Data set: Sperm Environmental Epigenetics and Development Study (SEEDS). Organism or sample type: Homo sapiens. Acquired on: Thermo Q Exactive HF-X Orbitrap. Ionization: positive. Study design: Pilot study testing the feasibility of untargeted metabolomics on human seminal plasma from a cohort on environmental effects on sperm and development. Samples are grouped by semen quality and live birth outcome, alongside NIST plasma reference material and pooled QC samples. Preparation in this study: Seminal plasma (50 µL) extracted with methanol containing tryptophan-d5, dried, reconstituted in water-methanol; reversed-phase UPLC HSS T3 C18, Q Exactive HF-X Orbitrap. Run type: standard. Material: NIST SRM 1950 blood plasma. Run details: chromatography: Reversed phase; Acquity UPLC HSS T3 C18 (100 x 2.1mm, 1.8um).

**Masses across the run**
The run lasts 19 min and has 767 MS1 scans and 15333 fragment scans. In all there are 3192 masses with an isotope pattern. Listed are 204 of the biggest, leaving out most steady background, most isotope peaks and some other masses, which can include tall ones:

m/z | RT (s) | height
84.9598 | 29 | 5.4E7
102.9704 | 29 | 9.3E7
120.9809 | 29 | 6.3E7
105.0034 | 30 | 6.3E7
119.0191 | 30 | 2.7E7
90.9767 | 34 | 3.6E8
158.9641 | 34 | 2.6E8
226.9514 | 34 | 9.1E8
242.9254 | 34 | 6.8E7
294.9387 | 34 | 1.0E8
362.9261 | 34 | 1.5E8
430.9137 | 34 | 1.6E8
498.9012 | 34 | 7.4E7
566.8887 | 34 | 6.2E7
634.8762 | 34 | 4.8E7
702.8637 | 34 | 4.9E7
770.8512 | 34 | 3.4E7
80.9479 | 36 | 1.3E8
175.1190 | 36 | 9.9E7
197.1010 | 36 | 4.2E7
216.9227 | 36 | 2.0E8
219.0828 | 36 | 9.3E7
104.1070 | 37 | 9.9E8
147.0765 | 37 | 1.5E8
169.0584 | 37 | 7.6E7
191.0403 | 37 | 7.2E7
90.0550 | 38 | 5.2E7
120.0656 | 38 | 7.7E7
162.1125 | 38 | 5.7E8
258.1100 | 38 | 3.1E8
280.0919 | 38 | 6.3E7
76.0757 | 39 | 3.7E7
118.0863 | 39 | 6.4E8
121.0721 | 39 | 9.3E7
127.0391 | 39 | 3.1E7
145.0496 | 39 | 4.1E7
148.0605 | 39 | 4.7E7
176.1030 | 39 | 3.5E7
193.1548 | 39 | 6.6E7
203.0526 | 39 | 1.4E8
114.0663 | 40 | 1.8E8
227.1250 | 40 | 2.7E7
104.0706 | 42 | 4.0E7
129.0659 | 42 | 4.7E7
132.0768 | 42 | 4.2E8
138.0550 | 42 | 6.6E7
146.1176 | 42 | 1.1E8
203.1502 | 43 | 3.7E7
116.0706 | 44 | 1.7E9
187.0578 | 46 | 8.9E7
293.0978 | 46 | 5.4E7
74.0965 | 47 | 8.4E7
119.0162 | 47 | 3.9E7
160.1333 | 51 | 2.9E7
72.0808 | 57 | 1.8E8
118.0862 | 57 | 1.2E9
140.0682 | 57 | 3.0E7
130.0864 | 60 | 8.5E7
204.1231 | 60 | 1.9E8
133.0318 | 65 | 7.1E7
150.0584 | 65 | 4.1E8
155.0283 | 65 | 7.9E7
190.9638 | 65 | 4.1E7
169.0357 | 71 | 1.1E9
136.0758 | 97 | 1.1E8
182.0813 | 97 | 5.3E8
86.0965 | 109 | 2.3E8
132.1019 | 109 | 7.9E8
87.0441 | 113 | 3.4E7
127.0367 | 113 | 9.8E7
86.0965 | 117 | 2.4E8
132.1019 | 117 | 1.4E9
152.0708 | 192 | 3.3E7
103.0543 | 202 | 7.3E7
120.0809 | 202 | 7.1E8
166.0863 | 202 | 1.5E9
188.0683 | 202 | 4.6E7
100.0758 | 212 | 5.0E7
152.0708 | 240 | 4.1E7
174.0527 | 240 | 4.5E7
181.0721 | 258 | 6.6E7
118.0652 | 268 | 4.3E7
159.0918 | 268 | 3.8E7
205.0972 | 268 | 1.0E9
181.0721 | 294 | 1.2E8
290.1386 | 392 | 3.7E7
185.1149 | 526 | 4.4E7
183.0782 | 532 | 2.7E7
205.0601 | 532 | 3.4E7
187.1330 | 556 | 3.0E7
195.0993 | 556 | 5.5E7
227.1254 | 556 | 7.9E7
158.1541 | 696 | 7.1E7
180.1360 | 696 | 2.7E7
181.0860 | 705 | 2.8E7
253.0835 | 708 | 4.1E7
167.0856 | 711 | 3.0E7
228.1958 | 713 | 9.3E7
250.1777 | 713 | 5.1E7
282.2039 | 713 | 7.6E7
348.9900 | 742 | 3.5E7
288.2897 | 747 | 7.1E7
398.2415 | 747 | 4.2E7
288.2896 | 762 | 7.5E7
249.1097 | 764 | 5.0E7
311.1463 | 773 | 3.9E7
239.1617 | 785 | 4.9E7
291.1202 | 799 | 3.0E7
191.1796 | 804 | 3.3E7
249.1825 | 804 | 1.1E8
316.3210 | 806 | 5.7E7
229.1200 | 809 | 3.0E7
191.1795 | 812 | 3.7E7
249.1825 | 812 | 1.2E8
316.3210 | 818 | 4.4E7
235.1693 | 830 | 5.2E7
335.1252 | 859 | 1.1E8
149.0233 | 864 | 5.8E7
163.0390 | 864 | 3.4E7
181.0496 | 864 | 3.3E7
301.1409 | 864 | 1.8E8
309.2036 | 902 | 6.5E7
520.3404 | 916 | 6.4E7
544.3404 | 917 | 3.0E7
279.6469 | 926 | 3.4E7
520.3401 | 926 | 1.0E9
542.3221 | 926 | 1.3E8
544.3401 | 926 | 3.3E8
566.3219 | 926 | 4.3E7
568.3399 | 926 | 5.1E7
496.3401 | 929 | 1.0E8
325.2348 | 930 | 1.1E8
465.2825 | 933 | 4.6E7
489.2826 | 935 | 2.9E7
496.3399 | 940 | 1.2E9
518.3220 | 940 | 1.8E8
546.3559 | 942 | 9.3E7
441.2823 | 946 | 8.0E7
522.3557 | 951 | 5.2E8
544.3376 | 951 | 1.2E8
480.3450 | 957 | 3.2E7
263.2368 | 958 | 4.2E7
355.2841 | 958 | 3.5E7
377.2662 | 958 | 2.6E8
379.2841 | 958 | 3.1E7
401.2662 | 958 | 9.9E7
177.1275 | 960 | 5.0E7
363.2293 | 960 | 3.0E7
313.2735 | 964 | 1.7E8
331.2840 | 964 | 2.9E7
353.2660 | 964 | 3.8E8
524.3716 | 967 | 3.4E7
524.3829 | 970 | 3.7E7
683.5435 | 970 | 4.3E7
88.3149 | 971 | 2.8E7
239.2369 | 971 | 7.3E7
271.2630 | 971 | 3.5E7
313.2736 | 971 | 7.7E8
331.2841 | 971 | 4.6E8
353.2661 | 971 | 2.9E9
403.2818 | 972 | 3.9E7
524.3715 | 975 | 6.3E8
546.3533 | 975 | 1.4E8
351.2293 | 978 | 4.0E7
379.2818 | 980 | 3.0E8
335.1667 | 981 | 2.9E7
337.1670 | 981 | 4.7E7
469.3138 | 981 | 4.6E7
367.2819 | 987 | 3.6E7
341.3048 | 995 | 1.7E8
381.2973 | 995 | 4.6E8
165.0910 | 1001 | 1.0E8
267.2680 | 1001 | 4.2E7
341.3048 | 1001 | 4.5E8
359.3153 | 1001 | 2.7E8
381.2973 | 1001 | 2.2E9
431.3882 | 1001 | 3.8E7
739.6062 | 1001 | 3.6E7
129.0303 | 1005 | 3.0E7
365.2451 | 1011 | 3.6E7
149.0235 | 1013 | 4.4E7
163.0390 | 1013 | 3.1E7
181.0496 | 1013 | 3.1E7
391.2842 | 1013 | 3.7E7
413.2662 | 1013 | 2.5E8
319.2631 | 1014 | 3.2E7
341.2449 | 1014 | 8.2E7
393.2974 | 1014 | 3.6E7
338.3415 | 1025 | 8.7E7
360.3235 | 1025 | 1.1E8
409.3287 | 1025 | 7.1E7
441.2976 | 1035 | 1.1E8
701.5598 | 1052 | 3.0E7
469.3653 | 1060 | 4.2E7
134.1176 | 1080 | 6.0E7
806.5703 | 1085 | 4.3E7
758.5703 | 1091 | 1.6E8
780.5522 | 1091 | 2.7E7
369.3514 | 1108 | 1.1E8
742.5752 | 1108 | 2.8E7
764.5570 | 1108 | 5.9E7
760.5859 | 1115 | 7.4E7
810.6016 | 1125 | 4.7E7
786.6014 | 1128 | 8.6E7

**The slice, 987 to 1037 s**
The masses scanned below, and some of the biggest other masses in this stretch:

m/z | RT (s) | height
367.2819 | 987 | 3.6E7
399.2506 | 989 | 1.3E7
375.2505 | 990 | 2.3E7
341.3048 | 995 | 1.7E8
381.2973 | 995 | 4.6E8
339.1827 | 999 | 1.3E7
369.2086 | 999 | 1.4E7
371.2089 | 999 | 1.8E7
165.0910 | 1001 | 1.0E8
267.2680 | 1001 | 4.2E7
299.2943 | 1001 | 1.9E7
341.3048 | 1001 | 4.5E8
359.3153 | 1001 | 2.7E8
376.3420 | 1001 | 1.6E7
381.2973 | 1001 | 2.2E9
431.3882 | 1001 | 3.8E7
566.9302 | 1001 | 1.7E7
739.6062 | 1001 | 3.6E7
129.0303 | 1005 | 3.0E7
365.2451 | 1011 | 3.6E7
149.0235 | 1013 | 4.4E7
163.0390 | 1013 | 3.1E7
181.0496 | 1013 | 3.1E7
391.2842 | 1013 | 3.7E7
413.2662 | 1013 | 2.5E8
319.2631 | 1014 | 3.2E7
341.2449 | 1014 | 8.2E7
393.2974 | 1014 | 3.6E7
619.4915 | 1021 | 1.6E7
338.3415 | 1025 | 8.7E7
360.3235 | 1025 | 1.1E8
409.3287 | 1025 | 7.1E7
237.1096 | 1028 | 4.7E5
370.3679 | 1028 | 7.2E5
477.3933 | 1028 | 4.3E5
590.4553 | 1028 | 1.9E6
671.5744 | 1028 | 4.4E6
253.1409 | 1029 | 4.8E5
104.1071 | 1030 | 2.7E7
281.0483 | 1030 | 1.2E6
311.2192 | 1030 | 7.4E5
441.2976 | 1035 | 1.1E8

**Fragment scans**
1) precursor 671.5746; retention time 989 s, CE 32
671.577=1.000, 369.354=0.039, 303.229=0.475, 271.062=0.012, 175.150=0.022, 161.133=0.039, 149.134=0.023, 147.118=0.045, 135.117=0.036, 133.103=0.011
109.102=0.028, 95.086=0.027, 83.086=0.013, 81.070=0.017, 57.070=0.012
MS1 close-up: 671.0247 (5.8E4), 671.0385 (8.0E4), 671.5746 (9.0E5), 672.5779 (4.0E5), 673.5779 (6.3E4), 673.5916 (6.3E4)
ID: Tentatively the lipid CE 18:2 (C45H76O2, [M+Na]+).
Annotated peaks:
m/z 671.577 precursor
m/z 303.229 C18H32NaO2+
m/z 161.133 C12H17+
m/z 147.118 C11H15+
m/z 135.117 C10H15+
m/z 109.102 C8H13+
m/z 95.086 C7H11+

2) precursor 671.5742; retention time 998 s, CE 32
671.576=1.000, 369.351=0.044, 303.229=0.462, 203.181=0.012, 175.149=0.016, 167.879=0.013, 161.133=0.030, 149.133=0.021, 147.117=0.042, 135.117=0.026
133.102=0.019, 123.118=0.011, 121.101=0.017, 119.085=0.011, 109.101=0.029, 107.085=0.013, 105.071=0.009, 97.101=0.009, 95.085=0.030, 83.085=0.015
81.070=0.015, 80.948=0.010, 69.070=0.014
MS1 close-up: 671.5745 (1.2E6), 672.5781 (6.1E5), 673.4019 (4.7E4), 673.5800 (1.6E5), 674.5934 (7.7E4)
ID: Tentatively the lipid CE 18:2 (C45H76O2, [M+Na]+).
Annotated peaks:
m/z 671.576 precursor
m/z 369.351 C27H45+
m/z 303.229 C18H32NaO2+
m/z 161.133 C12H17+
m/z 149.133 C11H17+
m/z 147.117 C11H15+
m/z 135.117 C10H15+
m/z 133.102 C10H13+
m/z 109.101 C8H13+
m/z 95.085 C7H11+

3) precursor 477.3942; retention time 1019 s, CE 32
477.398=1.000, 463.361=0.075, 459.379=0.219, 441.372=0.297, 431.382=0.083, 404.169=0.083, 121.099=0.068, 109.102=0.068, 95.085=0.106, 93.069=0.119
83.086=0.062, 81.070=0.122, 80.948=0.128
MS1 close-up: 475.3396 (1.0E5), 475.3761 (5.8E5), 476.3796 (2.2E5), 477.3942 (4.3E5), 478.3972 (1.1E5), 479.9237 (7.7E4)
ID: Fragments with one fitting formula: 109.102 C8H13+, 95.085 C7H11+, 93.069 C7H9+, 83.086 C6H11+, 81.070 C6H9+. Formula: undetermined. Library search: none.

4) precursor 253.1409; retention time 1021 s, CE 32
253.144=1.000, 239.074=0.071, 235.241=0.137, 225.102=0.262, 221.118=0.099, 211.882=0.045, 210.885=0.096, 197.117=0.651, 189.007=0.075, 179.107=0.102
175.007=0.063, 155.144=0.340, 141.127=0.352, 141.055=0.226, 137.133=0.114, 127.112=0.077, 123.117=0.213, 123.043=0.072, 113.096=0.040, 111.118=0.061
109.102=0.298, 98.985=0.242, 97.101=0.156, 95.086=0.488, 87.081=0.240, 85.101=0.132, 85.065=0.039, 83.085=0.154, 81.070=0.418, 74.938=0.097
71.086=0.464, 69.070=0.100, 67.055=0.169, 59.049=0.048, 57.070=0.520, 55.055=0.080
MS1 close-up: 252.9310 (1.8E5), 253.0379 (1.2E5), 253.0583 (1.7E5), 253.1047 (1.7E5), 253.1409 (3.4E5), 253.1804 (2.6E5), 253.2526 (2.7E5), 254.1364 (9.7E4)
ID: Fragments with one fitting formula: 155.144 C10H19O+, 141.127 C9H17O+, 137.133 C10H17+, 127.112 C8H15O+, 123.117 C9H15+, 113.096 C7H13O+, 109.102 C8H13+, 97.101 C7H13+, 95.086 C7H11+, 87.081 C5H11O+, 85.101 C6H13+, 85.065 C5H9O+, 83.085 C6H11+, 81.070 C6H9+, 71.086 C5H11+, 69.070 C5H9+, 67.055 C5H7+, 59.049 C3H7O+, 57.070 C4H9+, 55.055 C4H7+. Candidate ion formulas, none certain: C12H22NaO4+ 0.09. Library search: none. The spectrum may be mixed.

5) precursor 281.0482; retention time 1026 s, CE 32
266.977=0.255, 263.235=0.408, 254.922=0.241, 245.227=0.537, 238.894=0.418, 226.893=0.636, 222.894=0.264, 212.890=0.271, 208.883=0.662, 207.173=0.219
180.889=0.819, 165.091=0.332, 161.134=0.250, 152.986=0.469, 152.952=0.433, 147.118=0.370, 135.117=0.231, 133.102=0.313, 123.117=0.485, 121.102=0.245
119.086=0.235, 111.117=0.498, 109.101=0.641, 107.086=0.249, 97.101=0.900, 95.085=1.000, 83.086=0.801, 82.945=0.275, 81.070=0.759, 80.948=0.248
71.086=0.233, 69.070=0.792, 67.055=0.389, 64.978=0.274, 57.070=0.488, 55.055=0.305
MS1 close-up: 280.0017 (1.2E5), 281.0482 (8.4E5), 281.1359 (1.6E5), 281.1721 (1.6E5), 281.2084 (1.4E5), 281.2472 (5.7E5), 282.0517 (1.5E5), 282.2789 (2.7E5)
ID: Likely inorganic or metal-containing ion. This scan alone may not settle the call. The spectrum may be mixed.

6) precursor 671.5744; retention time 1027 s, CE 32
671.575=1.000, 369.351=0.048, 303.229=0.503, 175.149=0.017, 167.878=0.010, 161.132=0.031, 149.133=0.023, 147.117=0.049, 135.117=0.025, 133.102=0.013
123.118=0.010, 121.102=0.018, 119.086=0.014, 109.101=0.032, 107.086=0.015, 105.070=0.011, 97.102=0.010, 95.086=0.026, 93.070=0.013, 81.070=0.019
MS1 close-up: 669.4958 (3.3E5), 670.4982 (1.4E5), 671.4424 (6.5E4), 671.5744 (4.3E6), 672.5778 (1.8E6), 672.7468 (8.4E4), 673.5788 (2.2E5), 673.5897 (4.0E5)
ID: Tentatively the lipid CE 18:2 (C45H76O2, [M+Na]+).
Annotated peaks:
m/z 671.575 precursor
m/z 369.351 C27H45+
m/z 303.229 C18H32NaO2+
m/z 161.132 C12H17+
m/z 149.133 C11H17+
m/z 147.117 C11H15+
m/z 135.117 C10H15+
m/z 109.101 C8H13+
m/z 95.086 C7H11+

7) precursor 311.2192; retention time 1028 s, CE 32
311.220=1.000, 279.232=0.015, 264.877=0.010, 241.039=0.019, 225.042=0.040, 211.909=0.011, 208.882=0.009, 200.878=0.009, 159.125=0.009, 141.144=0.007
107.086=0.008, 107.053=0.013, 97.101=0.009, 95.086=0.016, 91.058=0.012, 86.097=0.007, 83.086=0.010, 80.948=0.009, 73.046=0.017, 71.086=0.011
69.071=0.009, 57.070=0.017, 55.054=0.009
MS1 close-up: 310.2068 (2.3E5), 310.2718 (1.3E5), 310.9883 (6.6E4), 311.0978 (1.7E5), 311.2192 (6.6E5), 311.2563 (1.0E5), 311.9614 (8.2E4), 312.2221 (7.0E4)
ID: Likely siloxane background ion.

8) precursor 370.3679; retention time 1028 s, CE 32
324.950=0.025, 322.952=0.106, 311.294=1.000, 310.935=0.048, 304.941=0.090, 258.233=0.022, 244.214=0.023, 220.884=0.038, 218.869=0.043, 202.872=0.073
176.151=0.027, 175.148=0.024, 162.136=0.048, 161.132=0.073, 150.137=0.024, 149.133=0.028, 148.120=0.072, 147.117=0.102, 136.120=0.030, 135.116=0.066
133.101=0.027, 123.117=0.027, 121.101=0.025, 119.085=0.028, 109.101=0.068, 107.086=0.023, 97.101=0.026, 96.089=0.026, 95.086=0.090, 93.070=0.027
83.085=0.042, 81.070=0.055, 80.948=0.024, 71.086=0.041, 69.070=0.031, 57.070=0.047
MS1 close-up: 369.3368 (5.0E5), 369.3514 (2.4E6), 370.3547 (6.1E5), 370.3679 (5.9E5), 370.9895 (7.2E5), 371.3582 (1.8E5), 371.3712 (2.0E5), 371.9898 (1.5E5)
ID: Precursor loses C3H9N to 311.294. Candidate ion formulas, none certain: C23H48NO2+ 0.77. The first would be C23H47NO2 as [M+H]+. If C23H48NO2+: assigned ions: 311.294 C20H39O2+, 161.132 C12H17+, 147.117 C11H15+, 135.116 C10H15+, 109.101 C8H13+, 95.086 C7H11+, 83.085 C6H11+, 81.070 C6H9+, 71.086 C5H11+, 57.070 C4H9+. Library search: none. The spectrum may be mixed.

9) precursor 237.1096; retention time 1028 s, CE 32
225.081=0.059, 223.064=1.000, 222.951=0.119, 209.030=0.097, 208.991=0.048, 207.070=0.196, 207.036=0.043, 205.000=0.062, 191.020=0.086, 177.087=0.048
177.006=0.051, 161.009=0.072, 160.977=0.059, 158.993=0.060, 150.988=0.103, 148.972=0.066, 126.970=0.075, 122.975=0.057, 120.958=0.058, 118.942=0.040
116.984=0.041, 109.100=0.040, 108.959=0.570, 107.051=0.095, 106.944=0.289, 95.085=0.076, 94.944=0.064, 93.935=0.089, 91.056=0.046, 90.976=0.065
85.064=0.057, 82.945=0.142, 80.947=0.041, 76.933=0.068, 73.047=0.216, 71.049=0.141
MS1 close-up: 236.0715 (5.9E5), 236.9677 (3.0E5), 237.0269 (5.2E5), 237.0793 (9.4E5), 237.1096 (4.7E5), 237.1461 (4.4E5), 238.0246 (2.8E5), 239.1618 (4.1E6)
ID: Likely siloxane background ion. This scan alone may not settle the call. The spectrum may be mixed.

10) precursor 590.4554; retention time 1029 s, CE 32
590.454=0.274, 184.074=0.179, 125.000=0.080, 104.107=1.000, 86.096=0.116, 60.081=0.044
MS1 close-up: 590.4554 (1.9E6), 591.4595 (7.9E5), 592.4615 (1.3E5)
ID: Ion formula C32H65NO6P+; adduct and structure open. Class: Glycerophospholipids.
Annotated peaks:
m/z 590.454 precursor
m/z 184.074 C5H15NO4P+
m/z 125.000 C2H6O4P+
m/z 104.107 C5H14NO+
m/z 86.096 C5H12N+
m/z 60.081 C3H10N+

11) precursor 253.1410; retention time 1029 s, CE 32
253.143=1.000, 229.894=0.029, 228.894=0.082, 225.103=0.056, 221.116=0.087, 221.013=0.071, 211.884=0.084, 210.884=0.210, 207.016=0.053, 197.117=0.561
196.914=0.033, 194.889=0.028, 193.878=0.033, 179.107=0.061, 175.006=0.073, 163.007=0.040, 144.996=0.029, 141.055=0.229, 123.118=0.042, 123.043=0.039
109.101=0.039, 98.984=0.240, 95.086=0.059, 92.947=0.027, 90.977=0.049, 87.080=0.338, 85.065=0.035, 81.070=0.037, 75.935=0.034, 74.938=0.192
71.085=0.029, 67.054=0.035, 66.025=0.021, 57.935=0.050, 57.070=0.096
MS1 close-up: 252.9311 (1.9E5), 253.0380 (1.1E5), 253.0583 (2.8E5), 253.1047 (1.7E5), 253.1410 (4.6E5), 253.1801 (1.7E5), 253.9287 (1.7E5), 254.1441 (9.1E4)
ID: Ion formula probably C12H22NaO4+. The spectrum may be mixed.
Candidates for C12H22O4 [M+Na]+, with the chance of each:
Dodecanedioic acid, O=C(O)CCCCCCCCCCC(=O)O, p=0.39
none of these, p=0.61
Annotated peaks:
m/z 253.143 precursor
m/z 221.116 C11H18NaO3+ (CH4O lost)
m/z 197.117 C11H17O3+
m/z 179.107 C11H15O2+
m/z 141.055 C7H9O3+
m/z 123.043 C7H7O2+
m/z 109.101 C8H13+
m/z 95.086 C7H11+
m/z 87.080 C5H11O+
m/z 85.065 C5H9O+
m/z 81.070 C6H9+
m/z 71.085 C5H11+
m/z 67.054 C5H7+
m/z 57.070 C4H9+

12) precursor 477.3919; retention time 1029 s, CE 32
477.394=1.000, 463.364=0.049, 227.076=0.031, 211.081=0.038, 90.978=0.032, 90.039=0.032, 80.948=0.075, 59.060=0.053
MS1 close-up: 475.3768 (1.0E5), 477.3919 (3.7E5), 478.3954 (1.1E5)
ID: Ion formula probably C30H53O4+. This scan alone may not settle the call.

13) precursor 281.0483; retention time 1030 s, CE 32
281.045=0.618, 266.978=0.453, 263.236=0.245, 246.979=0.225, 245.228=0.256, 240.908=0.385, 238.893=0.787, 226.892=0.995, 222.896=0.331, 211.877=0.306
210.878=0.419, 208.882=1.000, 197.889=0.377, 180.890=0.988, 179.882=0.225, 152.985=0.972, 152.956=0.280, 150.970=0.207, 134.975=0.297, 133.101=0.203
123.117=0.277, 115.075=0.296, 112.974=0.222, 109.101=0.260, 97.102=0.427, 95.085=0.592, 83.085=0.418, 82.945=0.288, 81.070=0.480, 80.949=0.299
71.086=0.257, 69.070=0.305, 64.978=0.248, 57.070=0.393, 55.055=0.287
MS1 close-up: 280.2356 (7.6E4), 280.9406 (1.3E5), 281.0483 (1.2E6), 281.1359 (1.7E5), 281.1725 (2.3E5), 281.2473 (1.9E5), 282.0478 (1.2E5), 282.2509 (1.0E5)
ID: Likely inorganic or metal-containing ion.

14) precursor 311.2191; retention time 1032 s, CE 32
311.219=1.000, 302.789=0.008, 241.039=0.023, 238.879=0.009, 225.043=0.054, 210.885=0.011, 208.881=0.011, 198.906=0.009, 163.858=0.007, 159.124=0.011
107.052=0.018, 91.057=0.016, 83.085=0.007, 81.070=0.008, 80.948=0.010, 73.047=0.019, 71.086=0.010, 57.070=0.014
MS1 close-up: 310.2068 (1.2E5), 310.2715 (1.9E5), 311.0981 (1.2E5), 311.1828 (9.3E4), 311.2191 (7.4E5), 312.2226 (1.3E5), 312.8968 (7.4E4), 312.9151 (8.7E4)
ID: Likely magnesium adduct ion: MgC18H32ONa+.

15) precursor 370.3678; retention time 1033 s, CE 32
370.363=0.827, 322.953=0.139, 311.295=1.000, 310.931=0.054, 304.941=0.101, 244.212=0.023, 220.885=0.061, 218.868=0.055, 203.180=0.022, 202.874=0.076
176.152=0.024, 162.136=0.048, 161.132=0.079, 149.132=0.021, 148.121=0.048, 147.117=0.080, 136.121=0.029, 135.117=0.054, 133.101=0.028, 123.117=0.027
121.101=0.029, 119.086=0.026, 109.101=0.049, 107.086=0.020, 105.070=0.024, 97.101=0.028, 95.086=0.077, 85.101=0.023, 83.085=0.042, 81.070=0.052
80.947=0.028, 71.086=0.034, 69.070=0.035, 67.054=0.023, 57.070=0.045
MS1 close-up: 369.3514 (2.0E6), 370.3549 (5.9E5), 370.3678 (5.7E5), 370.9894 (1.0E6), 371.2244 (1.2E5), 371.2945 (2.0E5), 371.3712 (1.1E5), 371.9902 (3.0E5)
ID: Precursor loses C3H9N to 311.295. Candidate ion formulas, none certain: C23H48NO2+ 0.60. The first would be C23H47NO2 as [M+H]+. If C23H48NO2+: fragment formulas: 311.295 C20H39O2+, 161.132 C12H17+, 147.117 C11H15+, 135.117 C10H15+, 109.101 C8H13+, 95.086 C7H11+, 83.085 C6H11+, 81.070 C6H9+, 57.070 C4H9+. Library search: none. The spectrum may be mixed.

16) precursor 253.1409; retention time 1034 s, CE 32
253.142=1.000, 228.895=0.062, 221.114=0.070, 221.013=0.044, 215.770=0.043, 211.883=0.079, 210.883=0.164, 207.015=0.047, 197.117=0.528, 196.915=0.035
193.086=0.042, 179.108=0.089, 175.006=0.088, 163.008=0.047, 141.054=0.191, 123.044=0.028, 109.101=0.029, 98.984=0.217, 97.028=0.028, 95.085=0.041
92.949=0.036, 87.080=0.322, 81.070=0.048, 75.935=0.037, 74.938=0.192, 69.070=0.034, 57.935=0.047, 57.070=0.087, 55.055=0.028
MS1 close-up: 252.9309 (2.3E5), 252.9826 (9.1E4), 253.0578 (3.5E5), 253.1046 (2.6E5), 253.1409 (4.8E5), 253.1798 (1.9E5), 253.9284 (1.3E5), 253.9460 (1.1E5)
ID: Ion formula probably C12H22NaO4+. This spectrum alone may not be enough to confirm it. The spectrum may be mixed.
Annotated peaks:
m/z 253.142 precursor
m/z 221.114 C11H18NaO3+ (CH4O lost)
m/z 197.117 C11H17O3+
m/z 123.044 C7H7O2+
m/z 109.101 C8H13+
m/z 97.028 C5H5O2+
m/z 95.085 C7H11+
m/z 87.080 C5H11O+
m/z 81.070 C6H9+
m/z 69.070 C5H9+
m/z 57.070 C4H9+
m/z 55.055 C4H7+

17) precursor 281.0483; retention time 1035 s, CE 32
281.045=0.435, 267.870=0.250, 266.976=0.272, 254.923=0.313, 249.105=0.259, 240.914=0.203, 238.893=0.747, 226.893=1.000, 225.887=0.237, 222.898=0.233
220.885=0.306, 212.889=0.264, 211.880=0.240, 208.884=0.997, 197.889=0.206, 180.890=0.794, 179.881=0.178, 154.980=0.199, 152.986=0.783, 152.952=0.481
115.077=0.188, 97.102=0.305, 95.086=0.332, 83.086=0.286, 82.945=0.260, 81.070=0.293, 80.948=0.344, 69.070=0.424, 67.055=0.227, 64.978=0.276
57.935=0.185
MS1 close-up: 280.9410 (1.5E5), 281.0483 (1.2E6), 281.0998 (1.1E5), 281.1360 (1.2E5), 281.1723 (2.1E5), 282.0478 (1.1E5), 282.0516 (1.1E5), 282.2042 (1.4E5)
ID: Likely inorganic or metal-containing ion.

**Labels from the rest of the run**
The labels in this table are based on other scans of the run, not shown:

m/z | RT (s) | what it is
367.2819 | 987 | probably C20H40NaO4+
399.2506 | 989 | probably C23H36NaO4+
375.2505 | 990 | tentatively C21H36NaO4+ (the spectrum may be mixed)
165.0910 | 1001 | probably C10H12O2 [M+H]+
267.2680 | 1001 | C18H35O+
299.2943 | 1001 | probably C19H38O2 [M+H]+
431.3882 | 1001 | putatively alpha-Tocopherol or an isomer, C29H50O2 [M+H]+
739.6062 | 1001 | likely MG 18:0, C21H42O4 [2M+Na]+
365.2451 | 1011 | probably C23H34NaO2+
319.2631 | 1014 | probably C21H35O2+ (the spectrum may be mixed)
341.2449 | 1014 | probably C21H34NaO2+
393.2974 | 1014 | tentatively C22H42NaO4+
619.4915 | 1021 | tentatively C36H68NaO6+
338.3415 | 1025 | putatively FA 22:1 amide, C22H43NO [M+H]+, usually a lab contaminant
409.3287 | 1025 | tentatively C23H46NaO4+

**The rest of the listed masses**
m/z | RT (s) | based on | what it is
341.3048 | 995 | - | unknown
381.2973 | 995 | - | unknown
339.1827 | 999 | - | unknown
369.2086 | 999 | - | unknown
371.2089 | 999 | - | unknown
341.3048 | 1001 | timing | probably [M+H-H2O]+ of the molecule that gives 739.6062 (likely MG 18:0)
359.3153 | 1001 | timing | probably [M+H]+ of the molecule that gives 739.6062 (likely MG 18:0)
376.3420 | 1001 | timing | probably [M+NH4]+ of the molecule that gives 739.6062 (likely MG 18:0)
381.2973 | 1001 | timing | probably [M+Na]+ of the molecule that gives 739.6062 (likely MG 18:0)
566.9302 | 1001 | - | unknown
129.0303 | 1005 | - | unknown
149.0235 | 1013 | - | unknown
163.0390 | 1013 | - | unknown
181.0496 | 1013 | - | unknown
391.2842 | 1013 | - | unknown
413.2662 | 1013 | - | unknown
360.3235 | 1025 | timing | probably [M+Na]+ of the molecule that gives 338.3415 (putatively FA 22:1 amide), usually a lab contaminant
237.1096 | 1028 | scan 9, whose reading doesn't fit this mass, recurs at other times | unknown (perhaps background, or a peak's tail)
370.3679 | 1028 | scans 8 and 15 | unknown
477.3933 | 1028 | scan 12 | tentatively C30H53O4+
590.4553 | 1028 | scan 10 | C32H65NO6P+
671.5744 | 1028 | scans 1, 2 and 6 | tentatively CE 18:2, C45H76O2 [M+Na]+
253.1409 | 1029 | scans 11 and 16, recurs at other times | tentatively C12H22NaO4+ (the spectrum may be mixed) (perhaps background, or a peak's tail)
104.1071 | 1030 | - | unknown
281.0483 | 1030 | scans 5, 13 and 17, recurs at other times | probably an inorganic or metal-containing ion (perhaps background, or a peak's tail)
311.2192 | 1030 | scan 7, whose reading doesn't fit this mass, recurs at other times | unknown (perhaps background, or a peak's tail)
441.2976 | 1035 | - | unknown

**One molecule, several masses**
- At 1001 s, 5 masses probably come from one molecule, likely MG 18:0 (C21H42O4): 739.6062 [2M+Na]+, 359.3153 [M+H]+, 381.2973 [M+Na]+, 376.3420 [M+NH4]+ and 341.3048 [M+H-H2O]+.
- At 1025 s, 2 masses probably come from one molecule, putatively FA 22:1 amide (C22H43NO), usually a lab contaminant: 338.3415 [M+H]+ and 360.3235 [M+Na]+.